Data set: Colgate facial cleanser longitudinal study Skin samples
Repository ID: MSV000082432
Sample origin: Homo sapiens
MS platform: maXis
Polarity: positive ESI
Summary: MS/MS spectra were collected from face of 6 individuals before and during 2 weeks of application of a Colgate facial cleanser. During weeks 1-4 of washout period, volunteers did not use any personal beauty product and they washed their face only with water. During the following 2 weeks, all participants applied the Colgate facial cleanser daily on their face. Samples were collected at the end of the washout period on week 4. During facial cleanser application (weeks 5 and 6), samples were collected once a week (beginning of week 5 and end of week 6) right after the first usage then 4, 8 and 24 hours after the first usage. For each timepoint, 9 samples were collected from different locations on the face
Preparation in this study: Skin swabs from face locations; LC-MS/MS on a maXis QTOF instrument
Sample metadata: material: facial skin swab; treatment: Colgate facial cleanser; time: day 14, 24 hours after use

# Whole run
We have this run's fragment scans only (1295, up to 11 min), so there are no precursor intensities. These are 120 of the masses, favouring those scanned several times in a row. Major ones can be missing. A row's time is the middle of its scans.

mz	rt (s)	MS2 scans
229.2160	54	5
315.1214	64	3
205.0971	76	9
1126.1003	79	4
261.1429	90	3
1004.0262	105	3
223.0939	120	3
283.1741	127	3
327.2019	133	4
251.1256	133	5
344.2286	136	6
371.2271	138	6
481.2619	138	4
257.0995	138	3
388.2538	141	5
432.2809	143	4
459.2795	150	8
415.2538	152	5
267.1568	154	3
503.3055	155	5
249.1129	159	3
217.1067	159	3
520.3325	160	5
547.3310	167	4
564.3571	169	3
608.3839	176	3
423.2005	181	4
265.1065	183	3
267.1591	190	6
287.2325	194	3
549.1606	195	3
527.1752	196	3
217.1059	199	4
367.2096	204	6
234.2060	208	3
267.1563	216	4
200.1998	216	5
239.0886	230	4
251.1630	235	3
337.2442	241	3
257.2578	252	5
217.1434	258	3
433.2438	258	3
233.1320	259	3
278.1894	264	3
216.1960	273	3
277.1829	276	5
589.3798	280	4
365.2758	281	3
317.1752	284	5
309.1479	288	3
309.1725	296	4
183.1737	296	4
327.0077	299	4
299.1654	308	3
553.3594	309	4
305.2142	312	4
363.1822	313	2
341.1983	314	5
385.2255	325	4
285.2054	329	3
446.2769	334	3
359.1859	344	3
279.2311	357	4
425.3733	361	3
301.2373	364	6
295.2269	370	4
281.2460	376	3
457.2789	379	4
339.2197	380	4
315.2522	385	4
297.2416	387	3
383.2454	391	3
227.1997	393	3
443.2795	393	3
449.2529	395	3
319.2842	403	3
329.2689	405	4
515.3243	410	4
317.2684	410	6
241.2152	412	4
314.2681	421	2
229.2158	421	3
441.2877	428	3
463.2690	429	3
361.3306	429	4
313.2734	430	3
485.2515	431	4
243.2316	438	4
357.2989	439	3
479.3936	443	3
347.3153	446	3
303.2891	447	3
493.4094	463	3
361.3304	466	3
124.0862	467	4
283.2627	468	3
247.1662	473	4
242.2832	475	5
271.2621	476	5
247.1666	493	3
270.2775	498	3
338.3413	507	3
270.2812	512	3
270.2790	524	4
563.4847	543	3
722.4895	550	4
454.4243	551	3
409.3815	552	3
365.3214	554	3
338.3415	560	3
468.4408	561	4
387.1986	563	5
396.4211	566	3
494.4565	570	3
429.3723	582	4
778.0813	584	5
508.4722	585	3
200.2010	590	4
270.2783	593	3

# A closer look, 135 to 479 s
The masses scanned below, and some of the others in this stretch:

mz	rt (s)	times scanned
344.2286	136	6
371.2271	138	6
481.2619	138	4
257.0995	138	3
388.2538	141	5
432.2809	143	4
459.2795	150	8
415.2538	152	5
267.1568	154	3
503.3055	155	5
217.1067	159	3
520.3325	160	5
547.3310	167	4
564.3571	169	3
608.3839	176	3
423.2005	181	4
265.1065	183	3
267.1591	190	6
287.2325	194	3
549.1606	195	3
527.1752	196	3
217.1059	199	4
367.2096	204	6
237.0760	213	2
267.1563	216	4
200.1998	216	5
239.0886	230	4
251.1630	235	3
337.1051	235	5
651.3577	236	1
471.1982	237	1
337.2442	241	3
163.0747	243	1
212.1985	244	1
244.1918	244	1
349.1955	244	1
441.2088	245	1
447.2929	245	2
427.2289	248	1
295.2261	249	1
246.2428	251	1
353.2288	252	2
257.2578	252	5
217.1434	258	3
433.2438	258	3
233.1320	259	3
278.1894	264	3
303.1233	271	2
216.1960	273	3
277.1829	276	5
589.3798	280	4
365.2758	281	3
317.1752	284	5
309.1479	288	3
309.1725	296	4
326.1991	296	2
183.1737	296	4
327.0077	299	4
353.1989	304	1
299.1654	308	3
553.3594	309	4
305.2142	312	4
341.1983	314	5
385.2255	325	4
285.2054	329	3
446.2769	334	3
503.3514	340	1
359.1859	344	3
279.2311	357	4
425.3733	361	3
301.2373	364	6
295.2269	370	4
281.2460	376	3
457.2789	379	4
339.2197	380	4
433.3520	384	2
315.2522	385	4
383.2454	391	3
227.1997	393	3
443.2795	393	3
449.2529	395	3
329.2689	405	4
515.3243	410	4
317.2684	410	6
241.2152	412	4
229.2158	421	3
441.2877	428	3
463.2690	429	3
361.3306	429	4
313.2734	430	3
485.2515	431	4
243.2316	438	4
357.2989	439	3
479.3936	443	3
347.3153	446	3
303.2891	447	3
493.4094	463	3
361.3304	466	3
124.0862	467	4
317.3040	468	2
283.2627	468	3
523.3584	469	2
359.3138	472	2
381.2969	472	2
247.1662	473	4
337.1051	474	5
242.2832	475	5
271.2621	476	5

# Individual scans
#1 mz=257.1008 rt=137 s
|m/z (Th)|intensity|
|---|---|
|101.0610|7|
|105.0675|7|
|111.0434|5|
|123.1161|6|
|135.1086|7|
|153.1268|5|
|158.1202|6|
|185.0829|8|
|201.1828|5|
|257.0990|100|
Losses from the precursor: C6H10O4 to 111.0434.

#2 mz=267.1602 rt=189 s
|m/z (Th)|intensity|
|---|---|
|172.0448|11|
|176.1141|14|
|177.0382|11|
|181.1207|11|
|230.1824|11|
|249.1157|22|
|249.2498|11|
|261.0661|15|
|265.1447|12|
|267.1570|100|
Unassigned.

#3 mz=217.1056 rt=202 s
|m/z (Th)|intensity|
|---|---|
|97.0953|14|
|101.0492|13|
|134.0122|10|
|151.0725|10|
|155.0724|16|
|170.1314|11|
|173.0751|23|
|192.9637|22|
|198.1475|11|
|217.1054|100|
Best ion formula, uncertain: C10H17O5+. A better scan would help confirm this. Some main peaks are unassigned, so the spectrum may be mixed.

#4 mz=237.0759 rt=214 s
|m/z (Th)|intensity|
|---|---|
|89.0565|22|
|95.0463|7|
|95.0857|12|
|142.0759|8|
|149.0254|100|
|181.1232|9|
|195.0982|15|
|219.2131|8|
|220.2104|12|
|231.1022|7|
Composition C12H13O5+; not identified further. A better scan would help confirm this. Some main peaks are unassigned, so the spectrum may be mixed.

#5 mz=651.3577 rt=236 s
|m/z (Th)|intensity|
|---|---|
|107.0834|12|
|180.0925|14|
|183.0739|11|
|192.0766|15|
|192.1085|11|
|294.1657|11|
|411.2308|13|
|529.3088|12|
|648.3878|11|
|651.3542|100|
Best ion formula, uncertain: C29H56NaO14+. This ion alone may not settle the call.

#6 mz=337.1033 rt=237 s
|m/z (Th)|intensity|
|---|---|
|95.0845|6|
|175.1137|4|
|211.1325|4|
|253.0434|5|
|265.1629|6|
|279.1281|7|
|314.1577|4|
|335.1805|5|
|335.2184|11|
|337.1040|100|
Composition C18H18NaO5+; not identified further. This ion alone may not settle the call.

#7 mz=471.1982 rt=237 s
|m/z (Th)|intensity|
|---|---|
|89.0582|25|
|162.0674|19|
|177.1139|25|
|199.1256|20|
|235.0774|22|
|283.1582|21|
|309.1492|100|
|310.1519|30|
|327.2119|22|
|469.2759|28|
Best ion formula, uncertain: C26H31O8+. A better scan would help confirm this. Some main peaks are unassigned, so the spectrum may be mixed.

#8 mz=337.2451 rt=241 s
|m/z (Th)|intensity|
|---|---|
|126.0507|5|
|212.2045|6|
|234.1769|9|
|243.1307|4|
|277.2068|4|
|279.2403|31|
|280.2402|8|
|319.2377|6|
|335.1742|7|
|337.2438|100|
Best ion formula, uncertain: C17H34N2NaO3+. A better scan would help confirm this.

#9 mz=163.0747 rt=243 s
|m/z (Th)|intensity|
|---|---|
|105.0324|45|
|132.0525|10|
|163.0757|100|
Ion C10H11O2+, likely [M+H]+ of C10H10O2; structure open. Estimated probability 0.75.
Peak assignments:
- 105.0324 C7H5O+ (C3H6O lost)
- 163.0757 precursor
Chance of each structure for C10H10O2 [M+H]+:
- Allyl benzoate, C=CCOC(=O)c1ccccc1: 0.13
- Benzoylacetone, CC(=O)CC(=O)c1ccccc1: 0.12
- 1-(7-methoxycyclohepta-1,3,4,6-tetraen-1-yl)ethanone, COC1=CC=C=CC=C1C(C)=O: 0.06
- [6-(2-methoxyethenyl)cyclohexa-2,4-dien-1-ylidene]methanone, COC=CC1C=CC=CC1=C=O: 0.04
- cyclopropyl benzoate, O=C(OC1CC1)c1ccccc1: 0.03
- other: 0.62

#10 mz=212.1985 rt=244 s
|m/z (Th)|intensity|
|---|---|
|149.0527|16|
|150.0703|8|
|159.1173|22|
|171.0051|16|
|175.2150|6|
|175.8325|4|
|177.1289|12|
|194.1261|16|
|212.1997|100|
Best ion formula, uncertain: C13H26NO+. A better scan would help confirm this.

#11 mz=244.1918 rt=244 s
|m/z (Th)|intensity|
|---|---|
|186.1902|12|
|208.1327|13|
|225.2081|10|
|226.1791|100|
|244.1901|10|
[M+H]+ of C13H25NO3; a weak lead is N-Undecanoylglycine, CCCCCCCCCCC(=O)NCC(=O)O or something close to it. A better scan would help confirm this. Estimated probability 0.51.
Peak assignments:
- 226.1791 C13H24NO2+ (H2O lost)
- 244.1901 precursor

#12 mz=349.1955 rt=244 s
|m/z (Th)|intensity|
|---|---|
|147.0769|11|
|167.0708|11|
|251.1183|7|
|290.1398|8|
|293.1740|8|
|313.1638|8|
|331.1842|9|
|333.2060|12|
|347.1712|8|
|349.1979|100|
Best ion formula, uncertain: C18H30NaO5+. A better scan would help confirm this.

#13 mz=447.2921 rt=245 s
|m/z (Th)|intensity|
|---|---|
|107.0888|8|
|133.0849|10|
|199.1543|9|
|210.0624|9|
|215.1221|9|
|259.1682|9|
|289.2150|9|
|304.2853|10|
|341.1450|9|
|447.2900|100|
Best ion formula, uncertain: C21H44NaO8+. This ion alone may not settle the call.

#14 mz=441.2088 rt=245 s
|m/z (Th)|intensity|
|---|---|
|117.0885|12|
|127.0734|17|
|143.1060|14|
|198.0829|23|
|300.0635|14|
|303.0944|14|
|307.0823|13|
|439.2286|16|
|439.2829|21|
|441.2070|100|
Best ion formula, uncertain: C20H34NaO9+. This ion alone may not settle the call.

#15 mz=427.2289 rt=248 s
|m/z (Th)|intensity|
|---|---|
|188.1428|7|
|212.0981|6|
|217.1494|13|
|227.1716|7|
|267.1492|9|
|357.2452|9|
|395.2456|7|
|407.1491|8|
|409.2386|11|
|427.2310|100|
Composition C20H36NaO8+; not identified further. This ion alone may not settle the call.

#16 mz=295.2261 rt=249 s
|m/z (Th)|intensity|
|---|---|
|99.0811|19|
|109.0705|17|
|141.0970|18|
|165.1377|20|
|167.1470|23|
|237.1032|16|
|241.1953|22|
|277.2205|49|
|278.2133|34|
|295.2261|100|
Ion C18H31O3+, likely [M+H]+ of C18H30O3; structure open. Some main peaks are unassigned, so the spectrum may be mixed.

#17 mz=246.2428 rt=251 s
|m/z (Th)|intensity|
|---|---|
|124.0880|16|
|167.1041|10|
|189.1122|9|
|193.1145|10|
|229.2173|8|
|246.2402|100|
Best ion formula, uncertain: C14H32NO2+.

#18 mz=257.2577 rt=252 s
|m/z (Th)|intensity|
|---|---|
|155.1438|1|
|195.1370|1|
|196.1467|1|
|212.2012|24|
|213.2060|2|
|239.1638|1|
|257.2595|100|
Likely N-[3-(dimethylamino)propyl]decanamide, CCCCCCCCCC(=O)NCCCN(C)C (C15H32N2O, [M+H]+). Estimated probability 0.79. Class: Fatty Acyls.
Peak assignments:
- 212.2012 C13H26NO+ (C2H7N lost)
- 257.2595 precursor
Chance of each structure for C15H32N2O [M+H]+:
- N-[3-(dimethylamino)propyl]decanamide, CCCCCCCCCC(=O)NCCCN(C)C: 0.79
- other: 0.21

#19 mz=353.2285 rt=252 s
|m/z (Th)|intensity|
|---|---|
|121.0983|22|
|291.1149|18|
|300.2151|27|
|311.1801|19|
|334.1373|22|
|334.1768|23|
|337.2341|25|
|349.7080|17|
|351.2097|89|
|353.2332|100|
Best ion formula, uncertain: C20H33O5+. A better scan would help confirm this. Some main peaks are unassigned, so the spectrum may be mixed.

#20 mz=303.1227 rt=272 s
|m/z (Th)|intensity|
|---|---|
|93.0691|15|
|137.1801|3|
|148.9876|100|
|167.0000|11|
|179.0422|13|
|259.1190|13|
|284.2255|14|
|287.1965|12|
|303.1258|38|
Best ion formula, uncertain: C12H24NaO5S+. Estimated probability 0.57.
Peak assignments:
- 93.0691 C7H9+
- 148.9876 C2H6NaO4S+
- 167.0000 C4H7O5S+
- 303.1258 precursor
Chance of each structure for C12H24O5S [M+Na]+:
- 2-decanoyloxyethanesulfonic acid, CCCCCCCCCC(=O)OCCS(=O)(=O)O: 0.42
- other: 0.58

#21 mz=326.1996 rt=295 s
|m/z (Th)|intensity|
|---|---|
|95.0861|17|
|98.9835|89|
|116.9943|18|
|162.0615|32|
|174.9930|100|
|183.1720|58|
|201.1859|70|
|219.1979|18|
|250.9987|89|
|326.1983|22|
Best ion formula, uncertain: C14H32NO5S+. This ion alone may not settle the call. Some main peaks are unassigned, so the spectrum may be mixed.

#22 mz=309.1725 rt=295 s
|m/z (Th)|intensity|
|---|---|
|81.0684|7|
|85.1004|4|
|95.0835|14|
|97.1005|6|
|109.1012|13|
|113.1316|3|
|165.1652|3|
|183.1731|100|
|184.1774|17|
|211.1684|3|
Ion C14H29O5S+, likely [M+H]+ of C14H28O5S; structure open. A better scan would help confirm this. Estimated probability 0.73.
Peak assignments:
- 97.1005 C7H13+
- 109.1012 C8H13+
- 183.1731 C12H23O+
Chance of each structure for C14H28O5S [M+H]+:
- 2-dodecanoyloxyethanesulfonic acid, CCCCCCCCCCCC(=O)OCCS(=O)(=O)O: 0.26
- other: 0.74

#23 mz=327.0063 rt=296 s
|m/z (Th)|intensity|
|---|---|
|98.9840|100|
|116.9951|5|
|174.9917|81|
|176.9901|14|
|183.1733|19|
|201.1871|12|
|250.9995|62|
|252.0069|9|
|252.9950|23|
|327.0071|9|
[M+H]+ of C9H18Cl3O4P; a weak lead is Tris(1-chloro-2-propyl)phosphate, CC(CCl)OP(=O)(OC(C)CCl)OC(C)CCl or something close to it. A better scan would help confirm this. Estimated probability 0.68.
Chance of each structure for C9H18Cl3O4P [M+H]+:
- Tris(1-chloro-2-propyl)phosphate, CC(CCl)OP(=O)(OC(C)CCl)OC(C)CCl: 0.42
- Tris(2-chloropropyl) phosphate, CC(Cl)COP(=O)(OCC(C)Cl)OCC(C)Cl: 0.04
- other: 0.54

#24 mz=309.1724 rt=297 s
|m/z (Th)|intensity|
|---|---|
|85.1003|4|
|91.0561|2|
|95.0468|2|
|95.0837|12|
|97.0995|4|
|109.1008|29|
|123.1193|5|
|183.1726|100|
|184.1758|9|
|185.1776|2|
Ion C14H29O5S+, likely [M+H]+ of C14H28O5S; structure open. A better scan would help confirm this. Estimated probability 0.74.
Peak assignments:
- 85.1003 C6H13+
- 109.1008 C8H13+
- 183.1726 C12H23O+
Chance of each structure for C14H28O5S [M+H]+:
- 2-dodecanoyloxyethanesulfonic acid, CCCCCCCCCCCC(=O)OCCS(=O)(=O)O: 0.26
- other: 0.74

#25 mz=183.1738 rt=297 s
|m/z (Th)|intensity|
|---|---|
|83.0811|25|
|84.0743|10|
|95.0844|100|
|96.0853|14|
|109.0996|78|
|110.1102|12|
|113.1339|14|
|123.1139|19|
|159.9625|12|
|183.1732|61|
Composition C12H23O+; not identified further. A better scan would help confirm this.

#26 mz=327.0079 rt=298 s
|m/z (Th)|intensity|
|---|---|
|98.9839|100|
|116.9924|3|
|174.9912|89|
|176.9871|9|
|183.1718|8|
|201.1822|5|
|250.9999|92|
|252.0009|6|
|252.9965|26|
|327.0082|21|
Best ion formula, uncertain: C9H19Cl3O4P+. Estimated probability 0.80.
Chance of each structure for C9H18Cl3O4P [M+H]+:
- Tris(2-chloropropyl) phosphate, CC(Cl)COP(=O)(OCC(C)Cl)OCC(C)Cl: 0.37
- Tris(1-chloro-2-propyl)phosphate, CC(CCl)OP(=O)(OC(C)CCl)OC(C)CCl: 0.17
- bis(1-chloropropan-2-yl) 2-chloropropyl phosphate, CC(Cl)COP(=O)(OC(C)CCl)OC(C)CCl: 0.06
- 1-chloropropan-2-yl bis(2-chloropropyl) phosphate, CC(Cl)COP(=O)(OCC(C)Cl)OC(C)CCl: 0.04
- Tris(3-chloropropyl) phosphate, O=P(OCCCCl)(OCCCCl)OCCCCl: 0.04
- other: 0.32

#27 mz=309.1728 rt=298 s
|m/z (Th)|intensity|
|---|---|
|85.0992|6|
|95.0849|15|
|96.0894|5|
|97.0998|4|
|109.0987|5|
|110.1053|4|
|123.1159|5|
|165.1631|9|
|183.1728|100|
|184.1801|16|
Ion C14H29O5S+, likely [M+H]+ of C14H28O5S; structure open. A better scan would help confirm this. Estimated probability 0.90.
Peak assignments:
- 95.0849 C7H11+
- 97.0998 C7H13+
- 123.1159 C9H15+
- 165.1631 C12H21+
- 183.1728 C12H23O+
Chance of each structure for C14H28O5S [M+H]+:
- 2-dodecanoyloxyethanesulfonic acid, CCCCCCCCCCCC(=O)OCCS(=O)(=O)O: 0.39
- other: 0.61

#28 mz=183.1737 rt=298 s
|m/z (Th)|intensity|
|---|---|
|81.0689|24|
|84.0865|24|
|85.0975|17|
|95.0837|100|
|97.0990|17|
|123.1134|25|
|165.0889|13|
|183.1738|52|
Composition C12H23O+; not identified further. A better scan would help confirm this. Some main peaks are unassigned, so the spectrum may be mixed.

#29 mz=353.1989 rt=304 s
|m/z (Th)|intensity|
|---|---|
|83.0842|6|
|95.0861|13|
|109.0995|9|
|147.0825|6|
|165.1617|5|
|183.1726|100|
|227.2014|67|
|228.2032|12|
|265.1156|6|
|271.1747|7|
Fragments with one fitting formula: 95.0861 C7H11+, 83.0842 C6H11+.

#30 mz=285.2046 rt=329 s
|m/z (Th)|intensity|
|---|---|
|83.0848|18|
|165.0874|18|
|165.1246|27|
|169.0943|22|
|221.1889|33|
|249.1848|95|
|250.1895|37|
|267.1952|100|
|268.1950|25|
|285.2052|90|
Ion C16H29O4+, likely [M+H]+ of C16H28O4; structure open.

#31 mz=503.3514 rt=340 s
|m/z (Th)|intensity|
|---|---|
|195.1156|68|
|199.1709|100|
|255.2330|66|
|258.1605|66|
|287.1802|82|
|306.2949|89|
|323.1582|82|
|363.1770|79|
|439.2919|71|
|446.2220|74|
Best ion formula, uncertain: C25H52NaO8+. This ion alone may not settle the call.

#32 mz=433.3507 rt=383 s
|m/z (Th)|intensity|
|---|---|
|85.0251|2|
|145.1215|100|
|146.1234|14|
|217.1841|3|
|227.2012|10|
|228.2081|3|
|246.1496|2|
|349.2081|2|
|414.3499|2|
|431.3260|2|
Best ion formula, uncertain: C24H49O6+. Estimated probability 0.82.
Peak assignments:
- 145.1215 C8H17O2+
- 227.2012 C14H27O2+

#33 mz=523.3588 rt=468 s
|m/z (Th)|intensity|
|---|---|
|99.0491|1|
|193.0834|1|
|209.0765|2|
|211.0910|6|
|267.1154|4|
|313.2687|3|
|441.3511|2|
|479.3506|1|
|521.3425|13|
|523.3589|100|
Composition C28H52NaO7+; not identified further. A better scan would help confirm this.

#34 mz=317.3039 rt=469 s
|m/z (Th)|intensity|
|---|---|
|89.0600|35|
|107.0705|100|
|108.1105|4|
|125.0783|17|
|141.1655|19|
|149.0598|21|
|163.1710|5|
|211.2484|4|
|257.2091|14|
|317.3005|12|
Ion C19H41O3+, likely [M+H]+ of C19H40O3; structure open. Estimated probability 0.81.
Peak assignments:
- 107.0705 C4H11O3+
Chance of each structure for C19H40O3 [M+H]+:
- 2-(2-pentadecoxyethoxy)ethanol, CCCCCCCCCCCCCCCOCCOCCO: 0.48
- 2-[2-(3,7,11-trimethyldodecoxy)ethoxy]ethanol, CC(C)CCCC(C)CCCC(C)CCOCCOCCO: 0.05
- other: 0.47

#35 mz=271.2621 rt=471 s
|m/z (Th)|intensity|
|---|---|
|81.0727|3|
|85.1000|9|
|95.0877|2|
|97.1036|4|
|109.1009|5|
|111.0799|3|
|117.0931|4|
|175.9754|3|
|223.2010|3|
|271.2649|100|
Ion C17H35O2+, likely [M+H]+ of C17H34O2; structure open.

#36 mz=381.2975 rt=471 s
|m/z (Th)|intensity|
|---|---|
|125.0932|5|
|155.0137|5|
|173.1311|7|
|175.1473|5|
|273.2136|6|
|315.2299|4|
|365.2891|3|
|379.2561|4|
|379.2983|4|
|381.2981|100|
Ion C21H42NaO4+, likely [M+Na]+ of C21H42O4; structure open. This ion alone may not settle the call. Estimated probability 0.76.
Peak assignments:
- 125.0932 C6H14NaO+
- 175.1473 C13H19+
- 381.2981 precursor

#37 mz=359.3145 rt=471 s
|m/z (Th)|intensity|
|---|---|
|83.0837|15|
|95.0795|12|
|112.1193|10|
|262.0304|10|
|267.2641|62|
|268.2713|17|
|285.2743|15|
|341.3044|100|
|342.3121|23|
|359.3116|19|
Appears at about the same time as scan 36, and the two masses fit one molecule, C21H42O4, as [M+Na]+ there and [M+H]+ here. The ion is then C21H43O4+.

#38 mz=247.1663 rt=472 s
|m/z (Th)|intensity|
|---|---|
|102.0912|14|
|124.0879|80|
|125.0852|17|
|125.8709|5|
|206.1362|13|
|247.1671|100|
Composition C12H19N6+; not identified further. A better scan would help confirm this. Estimated probability 0.95.
Peak assignments:
- 124.0879 C6H10N3+
- 247.1671 precursor

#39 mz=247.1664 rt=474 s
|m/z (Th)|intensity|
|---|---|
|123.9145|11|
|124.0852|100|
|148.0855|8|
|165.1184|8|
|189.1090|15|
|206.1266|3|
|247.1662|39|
Composition C12H19N6+; not identified further. A better scan would help confirm this. Some main peaks are unassigned, so the spectrum may be mixed.

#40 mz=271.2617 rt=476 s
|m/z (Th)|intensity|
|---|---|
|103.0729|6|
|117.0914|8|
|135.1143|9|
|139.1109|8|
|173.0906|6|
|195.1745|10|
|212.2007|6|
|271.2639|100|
Best ion formula, uncertain: C17H35O2+.

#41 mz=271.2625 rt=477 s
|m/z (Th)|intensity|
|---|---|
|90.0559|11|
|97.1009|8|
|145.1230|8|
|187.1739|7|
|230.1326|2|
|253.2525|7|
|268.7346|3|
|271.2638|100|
Ion C17H35O2+, likely [M+H]+ of C17H34O2; structure open. Estimated probability 0.95.
Peak assignments:
- 97.1009 C7H13+
- 145.1230 C8H17O2+
- 253.2525 C17H33O+ (H2O lost)
- 271.2638 precursor
Chance of each structure for C17H34O2 [M+H]+:
- Nonyl octanoate, CCCCCCCCCOC(=O)CCCCCCC: 0.44
- nonyl 6-methylheptanoate, CCCCCCCCCOC(=O)CCCCC(C)C: 0.05
- 7-Methyloctyl octanoate, CCCCCCCC(=O)OCCCCCCC(C)C: 0.05
- other: 0.46

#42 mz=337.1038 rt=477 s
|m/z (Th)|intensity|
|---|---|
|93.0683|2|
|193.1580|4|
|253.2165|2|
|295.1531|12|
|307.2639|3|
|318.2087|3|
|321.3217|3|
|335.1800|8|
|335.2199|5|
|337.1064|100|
Best ion formula, uncertain: C18H18NaO5+. A better scan would help confirm this.

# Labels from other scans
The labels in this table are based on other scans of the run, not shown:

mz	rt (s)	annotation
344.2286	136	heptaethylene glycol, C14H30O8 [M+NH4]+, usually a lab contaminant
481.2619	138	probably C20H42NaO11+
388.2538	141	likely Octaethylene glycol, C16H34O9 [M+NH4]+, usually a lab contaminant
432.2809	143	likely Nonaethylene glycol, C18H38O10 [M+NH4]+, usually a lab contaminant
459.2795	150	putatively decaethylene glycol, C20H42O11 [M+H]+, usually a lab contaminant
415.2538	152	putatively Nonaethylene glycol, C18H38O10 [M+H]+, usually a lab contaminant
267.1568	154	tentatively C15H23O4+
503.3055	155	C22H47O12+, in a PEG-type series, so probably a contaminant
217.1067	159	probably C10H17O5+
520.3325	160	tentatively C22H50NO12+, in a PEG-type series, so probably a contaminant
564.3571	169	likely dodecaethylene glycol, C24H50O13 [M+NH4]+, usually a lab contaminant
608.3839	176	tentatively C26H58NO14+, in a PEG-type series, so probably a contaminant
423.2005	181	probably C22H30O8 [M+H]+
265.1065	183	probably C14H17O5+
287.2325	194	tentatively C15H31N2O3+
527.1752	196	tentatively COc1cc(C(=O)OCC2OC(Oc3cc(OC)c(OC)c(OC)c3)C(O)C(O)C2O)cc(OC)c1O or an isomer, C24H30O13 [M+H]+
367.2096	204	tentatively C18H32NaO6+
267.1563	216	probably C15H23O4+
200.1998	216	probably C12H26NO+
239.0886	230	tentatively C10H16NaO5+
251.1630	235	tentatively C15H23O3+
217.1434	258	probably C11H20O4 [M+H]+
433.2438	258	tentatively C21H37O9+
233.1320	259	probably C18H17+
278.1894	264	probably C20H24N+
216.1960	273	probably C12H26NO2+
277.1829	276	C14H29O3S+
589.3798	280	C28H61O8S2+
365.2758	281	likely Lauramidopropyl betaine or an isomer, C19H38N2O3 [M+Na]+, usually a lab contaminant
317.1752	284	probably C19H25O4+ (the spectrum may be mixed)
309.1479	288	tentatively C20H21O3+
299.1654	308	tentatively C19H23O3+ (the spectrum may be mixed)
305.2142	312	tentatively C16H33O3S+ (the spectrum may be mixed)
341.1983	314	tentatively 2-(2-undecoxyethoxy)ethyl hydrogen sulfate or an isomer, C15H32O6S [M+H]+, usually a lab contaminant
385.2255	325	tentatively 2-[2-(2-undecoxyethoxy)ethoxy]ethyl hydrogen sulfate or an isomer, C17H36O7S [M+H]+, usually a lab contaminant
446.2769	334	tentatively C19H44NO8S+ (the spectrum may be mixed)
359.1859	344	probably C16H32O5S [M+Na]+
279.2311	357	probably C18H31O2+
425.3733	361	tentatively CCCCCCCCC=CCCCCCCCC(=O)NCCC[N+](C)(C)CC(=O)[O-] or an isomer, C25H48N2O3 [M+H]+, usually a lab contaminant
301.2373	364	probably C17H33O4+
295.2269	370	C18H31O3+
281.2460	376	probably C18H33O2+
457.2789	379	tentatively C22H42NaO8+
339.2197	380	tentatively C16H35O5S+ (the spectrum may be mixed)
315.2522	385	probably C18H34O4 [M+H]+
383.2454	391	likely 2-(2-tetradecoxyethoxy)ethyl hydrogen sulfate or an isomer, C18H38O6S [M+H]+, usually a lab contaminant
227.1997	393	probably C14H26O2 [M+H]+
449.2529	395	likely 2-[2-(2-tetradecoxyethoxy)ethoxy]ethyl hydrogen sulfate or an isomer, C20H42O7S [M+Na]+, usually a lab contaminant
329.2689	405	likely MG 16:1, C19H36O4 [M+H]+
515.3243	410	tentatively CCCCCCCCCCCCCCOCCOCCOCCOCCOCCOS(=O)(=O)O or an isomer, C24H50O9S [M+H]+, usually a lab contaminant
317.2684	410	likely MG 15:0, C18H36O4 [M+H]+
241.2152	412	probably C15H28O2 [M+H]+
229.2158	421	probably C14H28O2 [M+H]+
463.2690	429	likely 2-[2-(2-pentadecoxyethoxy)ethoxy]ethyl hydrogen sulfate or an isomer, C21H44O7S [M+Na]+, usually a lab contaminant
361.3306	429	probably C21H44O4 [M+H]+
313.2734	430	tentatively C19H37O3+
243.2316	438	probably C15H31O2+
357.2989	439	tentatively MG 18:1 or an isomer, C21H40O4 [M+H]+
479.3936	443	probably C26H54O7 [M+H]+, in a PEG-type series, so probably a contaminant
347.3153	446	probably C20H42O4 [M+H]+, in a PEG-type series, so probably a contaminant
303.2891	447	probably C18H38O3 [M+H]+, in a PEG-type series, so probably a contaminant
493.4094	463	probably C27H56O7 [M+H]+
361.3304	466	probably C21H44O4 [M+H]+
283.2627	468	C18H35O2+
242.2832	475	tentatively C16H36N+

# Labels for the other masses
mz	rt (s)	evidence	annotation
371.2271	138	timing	probably [M+H]+ of the molecule that gives 388.2538 (likely Octaethylene glycol), usually a lab contaminant
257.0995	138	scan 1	unknown
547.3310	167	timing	probably [M+H]+ of the molecule that gives 564.3571 (likely dodecaethylene glycol), usually a lab contaminant
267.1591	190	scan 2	unknown
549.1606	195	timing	probably [M+Na]+ of the molecule that gives 527.1752 (C24H30O13)
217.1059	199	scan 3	tentatively C10H17O5+ (the spectrum may be mixed)
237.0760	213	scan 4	probably C12H13O5+ (the spectrum may be mixed)
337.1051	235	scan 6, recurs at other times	probably C18H18NaO5+ (perhaps background, or a peak's tail)
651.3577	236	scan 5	tentatively C29H56NaO14+
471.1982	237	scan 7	tentatively C26H31O8+ (the spectrum may be mixed)
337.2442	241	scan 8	tentatively C17H34N2NaO3+
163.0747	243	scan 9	probably C10H10O2 [M+H]+
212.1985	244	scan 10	tentatively C13H26NO+
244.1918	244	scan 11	tentatively N-Undecanoylglycine or an isomer, C13H25NO3 [M+H]+
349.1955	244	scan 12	tentatively C18H30NaO5+
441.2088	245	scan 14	tentatively C20H34NaO9+
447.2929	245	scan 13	tentatively C21H44NaO8+
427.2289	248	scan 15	probably C20H36NaO8+
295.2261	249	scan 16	probably C18H30O3 [M+H]+ (the spectrum may be mixed)
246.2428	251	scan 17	tentatively C14H32NO2+
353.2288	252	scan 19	tentatively C20H33O5+ (the spectrum may be mixed)
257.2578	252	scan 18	likely N-[3-(dimethylamino)propyl]decanamide, C15H32N2O [M+H]+, usually a lab contaminant
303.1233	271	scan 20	tentatively C12H24NaO5S+
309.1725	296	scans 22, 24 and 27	probably C14H28O5S [M+H]+
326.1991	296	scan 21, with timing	probably [M+NH4]+ of the molecule that gives 309.1725 (C14H28O5S)
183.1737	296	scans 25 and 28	probably C12H23O+
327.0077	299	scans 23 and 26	tentatively Tris(1-chloro-2-propyl)phosphate or an isomer, C9H18Cl3O4P [M+H]+, usually a lab contaminant
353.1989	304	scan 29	unknown
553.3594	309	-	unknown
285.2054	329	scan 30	probably C16H28O4 [M+H]+
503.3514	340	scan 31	tentatively C25H52NaO8+
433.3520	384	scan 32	tentatively C24H49O6+
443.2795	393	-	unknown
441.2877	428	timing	probably [M+H]+ of the molecule that gives 463.2690 (C21H44O7S), usually a lab contaminant
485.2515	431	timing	probably [M+2Na-H]+ of the molecule that gives 463.2690 (C21H44O7S), usually a lab contaminant
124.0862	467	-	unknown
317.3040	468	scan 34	probably C19H40O3 [M+H]+
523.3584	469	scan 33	probably C28H52NaO7+
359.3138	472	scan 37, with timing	probably [M+H]+ of the molecule that gives 381.2969 (C21H42O4)
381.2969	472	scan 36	probably C21H42O4 [M+Na]+
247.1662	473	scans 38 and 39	probably C12H19N6+
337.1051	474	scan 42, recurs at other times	tentatively C18H18NaO5+ (perhaps background, or a peak's tail)
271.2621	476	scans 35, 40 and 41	probably C17H34O2 [M+H]+

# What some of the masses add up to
- At 141 s, 2 masses probably come from one molecule, likely Octaethylene glycol (C16H34O9), usually a lab contaminant: 388.2538 [M+NH4]+ and 371.2271 [M+H]+.
- At 169 s, 2 masses probably come from one molecule, likely dodecaethylene glycol (C24H50O13), usually a lab contaminant: 564.3571 [M+NH4]+ and 547.3310 [M+H]+.
- At 196 s, 2 masses probably come from one molecule, tentatively COc1cc(C(=O)OCC2OC(Oc3cc(OC)c(OC)c(OC)c3)C(O)C(O)C2O)cc(OC)c1O or an isomer (C24H30O13): 527.1752 [M+H]+ and 549.1606 [M+Na]+.
- At 296 s, 2 masses probably come from one molecule, C14H28O5S: 309.1725 [M+H]+ and 326.1991 [M+NH4]+.
- At 429 s, 3 masses probably come from one molecule, likely 2-[2-(2-pentadecoxyethoxy)ethoxy]ethyl hydrogen sulfate or an isomer (C21H44O7S), usually a lab contaminant: 463.2690 [M+Na]+, 441.2877 [M+H]+ and 485.2515 [M+2Na-H]+.
- At 472 s, 2 masses probably come from one molecule, C21H42O4: 381.2969 [M+Na]+ and 359.3138 [M+H]+.